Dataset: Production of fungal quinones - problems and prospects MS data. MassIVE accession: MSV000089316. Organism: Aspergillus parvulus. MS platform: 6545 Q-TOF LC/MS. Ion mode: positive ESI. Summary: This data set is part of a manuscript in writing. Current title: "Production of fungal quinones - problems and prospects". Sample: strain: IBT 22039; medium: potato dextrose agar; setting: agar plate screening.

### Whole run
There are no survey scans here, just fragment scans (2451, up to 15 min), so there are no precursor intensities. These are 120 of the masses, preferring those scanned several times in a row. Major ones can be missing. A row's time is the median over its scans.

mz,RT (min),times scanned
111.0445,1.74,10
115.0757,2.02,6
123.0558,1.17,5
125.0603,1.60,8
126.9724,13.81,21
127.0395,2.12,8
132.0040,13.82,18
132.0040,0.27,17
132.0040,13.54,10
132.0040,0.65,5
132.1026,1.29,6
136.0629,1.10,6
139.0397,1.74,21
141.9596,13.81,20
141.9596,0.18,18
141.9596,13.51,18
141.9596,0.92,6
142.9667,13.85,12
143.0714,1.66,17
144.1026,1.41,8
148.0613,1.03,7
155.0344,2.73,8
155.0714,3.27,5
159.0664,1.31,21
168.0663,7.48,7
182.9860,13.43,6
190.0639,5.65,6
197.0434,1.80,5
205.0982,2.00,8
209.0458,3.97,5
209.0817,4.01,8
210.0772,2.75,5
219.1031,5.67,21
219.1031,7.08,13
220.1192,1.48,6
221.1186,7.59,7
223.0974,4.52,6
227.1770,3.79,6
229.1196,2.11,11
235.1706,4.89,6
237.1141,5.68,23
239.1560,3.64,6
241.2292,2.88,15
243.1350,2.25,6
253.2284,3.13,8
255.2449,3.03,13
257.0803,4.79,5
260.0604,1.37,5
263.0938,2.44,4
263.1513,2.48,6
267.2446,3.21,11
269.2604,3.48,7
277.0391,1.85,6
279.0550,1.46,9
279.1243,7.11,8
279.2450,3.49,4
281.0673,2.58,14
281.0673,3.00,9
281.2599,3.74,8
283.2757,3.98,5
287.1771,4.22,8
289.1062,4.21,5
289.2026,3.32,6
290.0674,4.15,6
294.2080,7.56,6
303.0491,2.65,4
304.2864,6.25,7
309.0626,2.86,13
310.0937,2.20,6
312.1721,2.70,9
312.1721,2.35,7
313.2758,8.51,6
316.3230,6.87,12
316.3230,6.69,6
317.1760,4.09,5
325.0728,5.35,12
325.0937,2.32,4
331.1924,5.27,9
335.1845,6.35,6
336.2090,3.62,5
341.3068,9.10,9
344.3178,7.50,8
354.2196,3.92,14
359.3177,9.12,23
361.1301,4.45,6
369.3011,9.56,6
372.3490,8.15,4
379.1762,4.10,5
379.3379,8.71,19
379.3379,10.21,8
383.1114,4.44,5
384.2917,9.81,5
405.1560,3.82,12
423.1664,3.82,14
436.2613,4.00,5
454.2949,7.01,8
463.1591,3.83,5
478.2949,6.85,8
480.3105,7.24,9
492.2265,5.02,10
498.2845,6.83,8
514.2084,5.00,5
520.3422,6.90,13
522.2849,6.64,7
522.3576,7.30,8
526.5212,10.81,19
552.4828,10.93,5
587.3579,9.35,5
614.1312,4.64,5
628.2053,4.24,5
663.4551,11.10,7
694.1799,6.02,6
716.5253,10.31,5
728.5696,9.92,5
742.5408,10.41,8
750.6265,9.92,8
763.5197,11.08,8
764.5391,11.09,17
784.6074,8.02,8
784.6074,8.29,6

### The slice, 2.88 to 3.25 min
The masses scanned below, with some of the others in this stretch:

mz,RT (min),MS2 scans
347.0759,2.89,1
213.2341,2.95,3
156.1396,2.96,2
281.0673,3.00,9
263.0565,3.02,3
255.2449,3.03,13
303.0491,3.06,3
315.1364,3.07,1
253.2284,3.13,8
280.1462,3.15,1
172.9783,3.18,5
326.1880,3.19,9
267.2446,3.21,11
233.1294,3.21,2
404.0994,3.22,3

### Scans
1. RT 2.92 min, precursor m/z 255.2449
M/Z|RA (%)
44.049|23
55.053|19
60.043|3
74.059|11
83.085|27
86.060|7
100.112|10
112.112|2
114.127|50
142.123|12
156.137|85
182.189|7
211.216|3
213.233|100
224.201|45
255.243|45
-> C15H31N2O+; most likely C15H30N2O as [M+H]+. No structure assigned.
Fragment ions: 255.243 C15H31N2O+ (precursor) | 182.189 C12H24N+ loss of C3H7NO | 156.137 C9H18NO+ loss of C6H13N | 114.127 C7H16N+ | 100.112 C6H14N+ | 86.060 C4H8NO+ | 83.085 C6H11+ | 74.059 C3H8NO+ | 55.053 C4H7+ | 44.049 C2H6N+

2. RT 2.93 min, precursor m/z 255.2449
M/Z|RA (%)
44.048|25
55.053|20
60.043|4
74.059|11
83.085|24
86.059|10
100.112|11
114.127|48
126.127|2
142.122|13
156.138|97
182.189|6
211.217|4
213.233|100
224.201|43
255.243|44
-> C15H31N2O+; most likely C15H30N2O as [M+H]+. No structure assigned.
Fragment ions: 255.243 C15H31N2O+ (precursor) | 182.189 C12H24N+ loss of C3H7NO | 156.138 C9H18NO+ loss of C6H13N | 142.122 C8H16NO+ | 114.127 C7H16N+ | 100.112 C6H14N+ | 86.059 C4H8NO+ | 83.085 C6H11+ | 74.059 C3H8NO+ | 60.043 C2H6NO+ | 55.053 C4H7+ | 44.048 C2H6N+

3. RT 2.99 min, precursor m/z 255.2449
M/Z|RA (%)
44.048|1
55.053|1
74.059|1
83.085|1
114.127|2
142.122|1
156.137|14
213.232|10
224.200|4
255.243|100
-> C15H31N2O+; most likely C15H30N2O as [M+H]+. No structure assigned.
Fragment ions: 255.243 C15H31N2O+ (precursor) | 224.200 C14H26NO+ loss of CH5N | 156.137 C9H18NO+ loss of C6H13N | 142.122 C8H16NO+ | 114.127 C7H16N+ | 83.085 C6H11+ | 74.059 C3H8NO+ | 55.053 C4H7+ | 44.048 C2H6N+

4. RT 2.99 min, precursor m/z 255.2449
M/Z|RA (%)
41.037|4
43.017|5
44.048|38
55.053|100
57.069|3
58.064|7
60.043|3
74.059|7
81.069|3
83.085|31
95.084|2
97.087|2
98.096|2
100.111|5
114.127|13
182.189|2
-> C15H31N2O+; most likely C15H30N2O as [M+H]+. No structure assigned.
Fragment ions: 114.127 C7H16N+ | 100.111 C6H14N+ | 83.085 C6H11+ | 74.059 C3H8NO+ | 58.064 C3H8N+ | 55.053 C4H7+ | 44.048 C2H6N+ | 43.017 C2H3O+

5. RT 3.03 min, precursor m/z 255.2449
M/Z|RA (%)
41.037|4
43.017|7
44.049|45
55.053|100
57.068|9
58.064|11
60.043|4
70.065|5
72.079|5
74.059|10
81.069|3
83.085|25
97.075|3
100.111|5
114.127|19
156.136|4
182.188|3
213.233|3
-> C15H31N2O+; most likely C15H30N2O as [M+H]+. No structure assigned.
Fragment ions: 114.127 C7H16N+ | 100.111 C6H14N+ | 83.085 C6H11+ | 74.059 C3H8NO+ | 70.065 C4H8N+ | 58.064 C3H8N+ | 55.053 C4H7+ | 44.049 C2H6N+ | 43.017 C2H3O+

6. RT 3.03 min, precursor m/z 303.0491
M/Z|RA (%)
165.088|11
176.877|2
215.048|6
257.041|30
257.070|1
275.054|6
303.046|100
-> Ion formula probably C13H12NaO7+. This ion alone may not settle the call.
Fragment ions: 303.046 C13H12NaO7+ (precursor) | 257.041 C12H10NaO5+ loss of CH2O2

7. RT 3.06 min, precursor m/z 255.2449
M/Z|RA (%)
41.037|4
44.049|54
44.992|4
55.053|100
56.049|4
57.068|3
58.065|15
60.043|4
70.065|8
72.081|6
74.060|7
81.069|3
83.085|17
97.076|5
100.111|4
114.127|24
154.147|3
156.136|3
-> C15H31N2O+; most likely C15H30N2O as [M+H]+. No structure assigned.
Fragment ions: 114.127 C7H16N+ | 100.111 C6H14N+ | 97.076 C5H9N2+ | 83.085 C6H11+ | 74.060 C3H8NO+ | 72.081 C4H10N+ | 70.065 C4H8N+ | 58.065 C3H8N+ | 56.049 C3H6N+ | 55.053 C4H7+ | 44.049 C2H6N+

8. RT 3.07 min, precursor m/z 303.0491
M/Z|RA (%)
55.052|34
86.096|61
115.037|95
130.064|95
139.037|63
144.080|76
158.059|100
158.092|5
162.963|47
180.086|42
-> Best formula C8H10ClF3N4O3 as [M+H]+; not identified further.

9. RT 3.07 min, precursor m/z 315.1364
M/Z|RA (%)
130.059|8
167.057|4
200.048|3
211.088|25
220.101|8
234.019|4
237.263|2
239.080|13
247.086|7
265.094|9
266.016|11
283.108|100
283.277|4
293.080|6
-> Ion formula C17H19N2O4+; adduct and structure open. This scan alone may not settle the call.

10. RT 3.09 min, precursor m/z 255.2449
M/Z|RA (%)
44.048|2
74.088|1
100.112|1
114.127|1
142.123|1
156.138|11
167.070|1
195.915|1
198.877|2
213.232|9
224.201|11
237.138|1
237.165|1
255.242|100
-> Ion formula C15H31N2O+; adduct and structure open.
Fragment ions: 255.242 C15H31N2O+ (precursor) | 213.232 C13H29N2+ loss of C2H2O | 156.138 C9H18NO+ loss of C6H13N | 114.127 C7H16N+ | 100.112 C6H14N+ | 44.048 C2H6N+

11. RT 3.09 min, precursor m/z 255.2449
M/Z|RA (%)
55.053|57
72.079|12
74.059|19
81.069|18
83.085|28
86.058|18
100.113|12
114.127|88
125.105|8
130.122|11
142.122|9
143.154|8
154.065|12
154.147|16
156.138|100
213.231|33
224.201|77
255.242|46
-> Ion formula C15H31N2O+; adduct and structure open.
Fragment ions: 255.242 C15H31N2O+ (precursor) | 213.231 C13H29N2+ loss of C2H2O | 156.138 C9H18NO+ loss of C6H13N | 143.154 C8H19N2+ | 142.122 C8H16NO+ | 130.122 C7H16NO+ | 125.105 C7H13N2+ | 114.127 C7H16N+ | 83.085 C6H11+ | 81.069 C6H9+ | 74.059 C3H8NO+ | 55.053 C4H7+

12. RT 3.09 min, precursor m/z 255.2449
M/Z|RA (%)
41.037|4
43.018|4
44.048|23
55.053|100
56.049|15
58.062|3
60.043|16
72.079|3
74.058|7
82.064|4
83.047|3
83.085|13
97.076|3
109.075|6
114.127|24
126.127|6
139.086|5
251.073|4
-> C15H31N2O+; most likely C15H30N2O as [M+H]+. No structure assigned.
Fragment ions: 126.127 C8H16N+ | 114.127 C7H16N+ | 109.075 C6H9N2+ | 83.085 C6H11+ | 82.064 C5H8N+ | 60.043 C2H6NO+ | 56.049 C3H6N+ | 55.053 C4H7+ | 44.048 C2H6N+ | 43.018 C2H3O+

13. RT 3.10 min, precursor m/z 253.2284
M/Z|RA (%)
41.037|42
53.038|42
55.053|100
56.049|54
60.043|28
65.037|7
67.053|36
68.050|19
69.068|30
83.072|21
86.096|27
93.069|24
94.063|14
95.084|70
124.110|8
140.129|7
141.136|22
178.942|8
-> C15H29N2O+; most likely C15H28N2O as [M+H]+. No structure assigned. This scan alone may not settle the call.
Fragment ions: 95.084 C7H11+ | 93.069 C7H9+ | 86.096 C5H12N+ | 68.050 C4H6N+ | 67.053 C5H7+ | 60.043 C2H6NO+ | 56.049 C3H6N+ | 55.053 C4H7+ | 53.038 C4H5+ | 41.037 C3H5+

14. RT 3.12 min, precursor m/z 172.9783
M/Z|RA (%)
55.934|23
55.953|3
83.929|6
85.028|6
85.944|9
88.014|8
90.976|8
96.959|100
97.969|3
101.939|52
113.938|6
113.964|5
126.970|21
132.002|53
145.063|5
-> Likely inorganic or metal-containing ion.

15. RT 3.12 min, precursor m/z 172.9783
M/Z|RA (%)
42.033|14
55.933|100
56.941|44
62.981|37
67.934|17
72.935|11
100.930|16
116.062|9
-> Likely inorganic or metal-containing ion.

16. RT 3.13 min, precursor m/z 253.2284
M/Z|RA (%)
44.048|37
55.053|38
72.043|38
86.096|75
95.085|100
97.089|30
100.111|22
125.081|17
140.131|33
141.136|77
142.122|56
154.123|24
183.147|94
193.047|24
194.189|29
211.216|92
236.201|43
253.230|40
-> C15H29N2O+; most likely C15H28N2O as [M+H]+. No structure assigned.
Fragment ions: 211.216 C13H27N2+ loss of C2H2O | 194.189 C13H24N+ loss of C2H5NO | 183.147 C10H19N2O+ loss of C5H10 | 142.122 C8H16NO+ | 100.111 C6H14N+ | 95.085 C7H11+ | 86.096 C5H12N+ | 72.043 C3H6NO+ | 55.053 C4H7+ | 44.048 C2H6N+

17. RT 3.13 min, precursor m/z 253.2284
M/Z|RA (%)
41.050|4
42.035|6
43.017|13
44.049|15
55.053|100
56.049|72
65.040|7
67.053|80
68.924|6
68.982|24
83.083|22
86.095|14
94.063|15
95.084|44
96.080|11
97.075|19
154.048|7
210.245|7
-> C15H29N2O+; most likely C15H28N2O as [M+H]+. No structure assigned. This scan alone may not settle the call.
Fragment ions: 97.075 C5H9N2+ | 96.080 C6H10N+ | 95.084 C7H11+ | 86.095 C5H12N+ | 67.053 C5H7+ | 56.049 C3H6N+ | 44.049 C2H6N+ | 43.017 C2H3O+

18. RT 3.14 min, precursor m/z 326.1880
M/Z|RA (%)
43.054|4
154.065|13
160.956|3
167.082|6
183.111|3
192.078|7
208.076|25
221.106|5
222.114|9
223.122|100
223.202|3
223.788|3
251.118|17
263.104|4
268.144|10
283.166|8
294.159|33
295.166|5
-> [M+H]+ of C19H23N3O2; best candidate, uncertain: Ergonovine, CC(CO)NC(=O)C1C=C2c3cccc4[nH]cc(c34)CC2N(C)C1.
Chance of each structure for C19H23N3O2 [M+H]+: Ergonovine, CC(CO)NC(=O)C1C=C2c3cccc4[nH]cc(c34)CC2N(C)C1: 0.56 | not listed: 0.44
Fragment ions: 294.159 C18H20N3O+ loss of CH4O | 251.118 C16H15N2O+ loss of C3H9NO | 223.122 C15H15N2+ | 221.106 C15H13N2+ | 192.078 C14H10N+

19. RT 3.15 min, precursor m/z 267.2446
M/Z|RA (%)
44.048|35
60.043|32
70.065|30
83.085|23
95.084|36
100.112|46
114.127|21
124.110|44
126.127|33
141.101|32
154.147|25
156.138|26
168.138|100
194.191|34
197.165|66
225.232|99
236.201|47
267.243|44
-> C16H31N2O+; most likely C16H30N2O as [M+H]+. No structure assigned.
Fragment ions: 267.243 C16H31N2O+ (precursor) | 236.201 C15H26NO+ loss of CH5N | 168.138 C10H18NO+ loss of C6H13N | 141.101 C7H13N2O+ | 126.127 C8H16N+ | 124.110 C8H14N+ | 114.127 C7H16N+ | 100.112 C6H14N+ | 83.085 C6H11+ | 70.065 C4H8N+ | 60.043 C2H6NO+ | 44.048 C2H6N+

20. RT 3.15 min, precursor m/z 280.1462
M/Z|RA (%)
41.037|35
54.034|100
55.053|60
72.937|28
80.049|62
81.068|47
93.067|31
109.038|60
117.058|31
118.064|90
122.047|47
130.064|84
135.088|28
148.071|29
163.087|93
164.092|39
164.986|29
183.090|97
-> C17H18N3O+; most likely C17H17N3O as [M+H]+. No structure assigned.
Fragment ions: 183.090 C12H11N2+ loss of C5H7NO | 130.064 C9H8N+ | 122.047 C6H6N2O+• | 118.064 C8H8N+ | 109.038 C5H5N2O+ | 80.049 C5H6N+ | 54.034 C3H4N+

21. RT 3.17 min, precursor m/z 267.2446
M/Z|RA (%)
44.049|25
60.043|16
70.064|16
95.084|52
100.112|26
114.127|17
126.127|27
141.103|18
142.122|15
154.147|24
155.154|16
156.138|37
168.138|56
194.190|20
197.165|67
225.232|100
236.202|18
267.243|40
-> C16H31N2O+; most likely C16H30N2O as [M+H]+. No structure assigned.
Fragment ions: 267.243 C16H31N2O+ (precursor) | 194.190 C13H24N+ loss of C3H7NO | 168.138 C10H18NO+ loss of C6H13N | 156.138 C9H18NO+ | 155.154 C9H19N2+ | 142.122 C8H16NO+ | 126.127 C8H16N+ | 114.127 C7H16N+ | 100.112 C6H14N+ | 95.084 C7H11+ | 70.064 C4H8N+ | 60.043 C2H6NO+ | 44.049 C2H6N+

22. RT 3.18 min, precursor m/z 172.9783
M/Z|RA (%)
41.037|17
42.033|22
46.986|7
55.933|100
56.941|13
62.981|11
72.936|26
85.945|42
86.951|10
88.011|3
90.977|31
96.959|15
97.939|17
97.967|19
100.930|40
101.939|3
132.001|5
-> Likely inorganic or metal-containing ion.

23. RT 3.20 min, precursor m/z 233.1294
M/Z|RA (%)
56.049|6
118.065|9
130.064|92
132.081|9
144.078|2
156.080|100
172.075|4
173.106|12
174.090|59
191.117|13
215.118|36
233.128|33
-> [M+H]+ of C13H16N2O2; best candidate, uncertain: N-acetyl-l-tryptophanol, CC(=O)NC(CO)Cc1c[nH]c2ccccc12. Class: Indoles and derivatives.
Chance of each structure for C13H16N2O2 [M+H]+: N-acetyl-l-tryptophanol, CC(=O)NC(CO)Cc1c[nH]c2ccccc12: 0.62 | not listed: 0.38
Fragment ions: 233.128 C13H17N2O2+ (precursor) | 191.117 C11H15N2O+ loss of C2H2O | 174.090 C11H12NO+ loss of C2H5NO | 173.106 C11H13N2+ loss of C2H4O2 | 156.080 C11H10N+ loss of C2H7NO2 | 132.081 C9H10N+ | 130.064 C9H8N+ | 118.065 C8H8N+ | 56.049 C3H6N+

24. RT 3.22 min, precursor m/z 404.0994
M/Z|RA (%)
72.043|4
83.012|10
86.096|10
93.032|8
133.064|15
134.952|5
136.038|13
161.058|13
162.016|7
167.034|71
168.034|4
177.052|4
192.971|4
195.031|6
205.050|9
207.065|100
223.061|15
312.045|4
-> By mass alone: 86.096 C5H12N+, 83.012 C4H3O2+. No confident formula. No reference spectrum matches.

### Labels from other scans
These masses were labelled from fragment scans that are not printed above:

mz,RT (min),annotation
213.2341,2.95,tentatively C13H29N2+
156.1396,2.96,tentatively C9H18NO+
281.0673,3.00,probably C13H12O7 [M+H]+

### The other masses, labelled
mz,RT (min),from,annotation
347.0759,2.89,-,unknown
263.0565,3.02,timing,probably [M+H-H2O]+ of the molecule that gives 281.0673 (C13H12O7)
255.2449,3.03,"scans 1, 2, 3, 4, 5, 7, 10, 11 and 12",probably C15H30N2O [M+H]+
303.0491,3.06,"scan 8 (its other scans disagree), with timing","probably C8H10ClF3N4O3 [M+H]+, though it may just be [M+Na]+ of the molecule that gives 281.0673 (C13H12O7)"
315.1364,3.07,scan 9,probably C17H19N2O4+
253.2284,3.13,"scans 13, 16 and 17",probably C15H28N2O [M+H]+
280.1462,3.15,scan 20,probably C17H17N3O [M+H]+
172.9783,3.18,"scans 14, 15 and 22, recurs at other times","probably an inorganic or metal-containing ion (perhaps background, or a peak's tail)"
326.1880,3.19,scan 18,"tentatively Ergonovine, C19H23N3O2 [M+H]+"
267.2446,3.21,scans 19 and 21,probably C16H30N2O [M+H]+
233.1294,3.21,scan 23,"tentatively N-acetyl-l-tryptophanol, C13H16N2O2 [M+H]+"
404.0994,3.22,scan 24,unknown

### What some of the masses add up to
- At 3.00 min, 2 masses probably come from one molecule, C13H12O7: 281.0673 [M+H]+ and 263.0565 [M+H-H2O]+.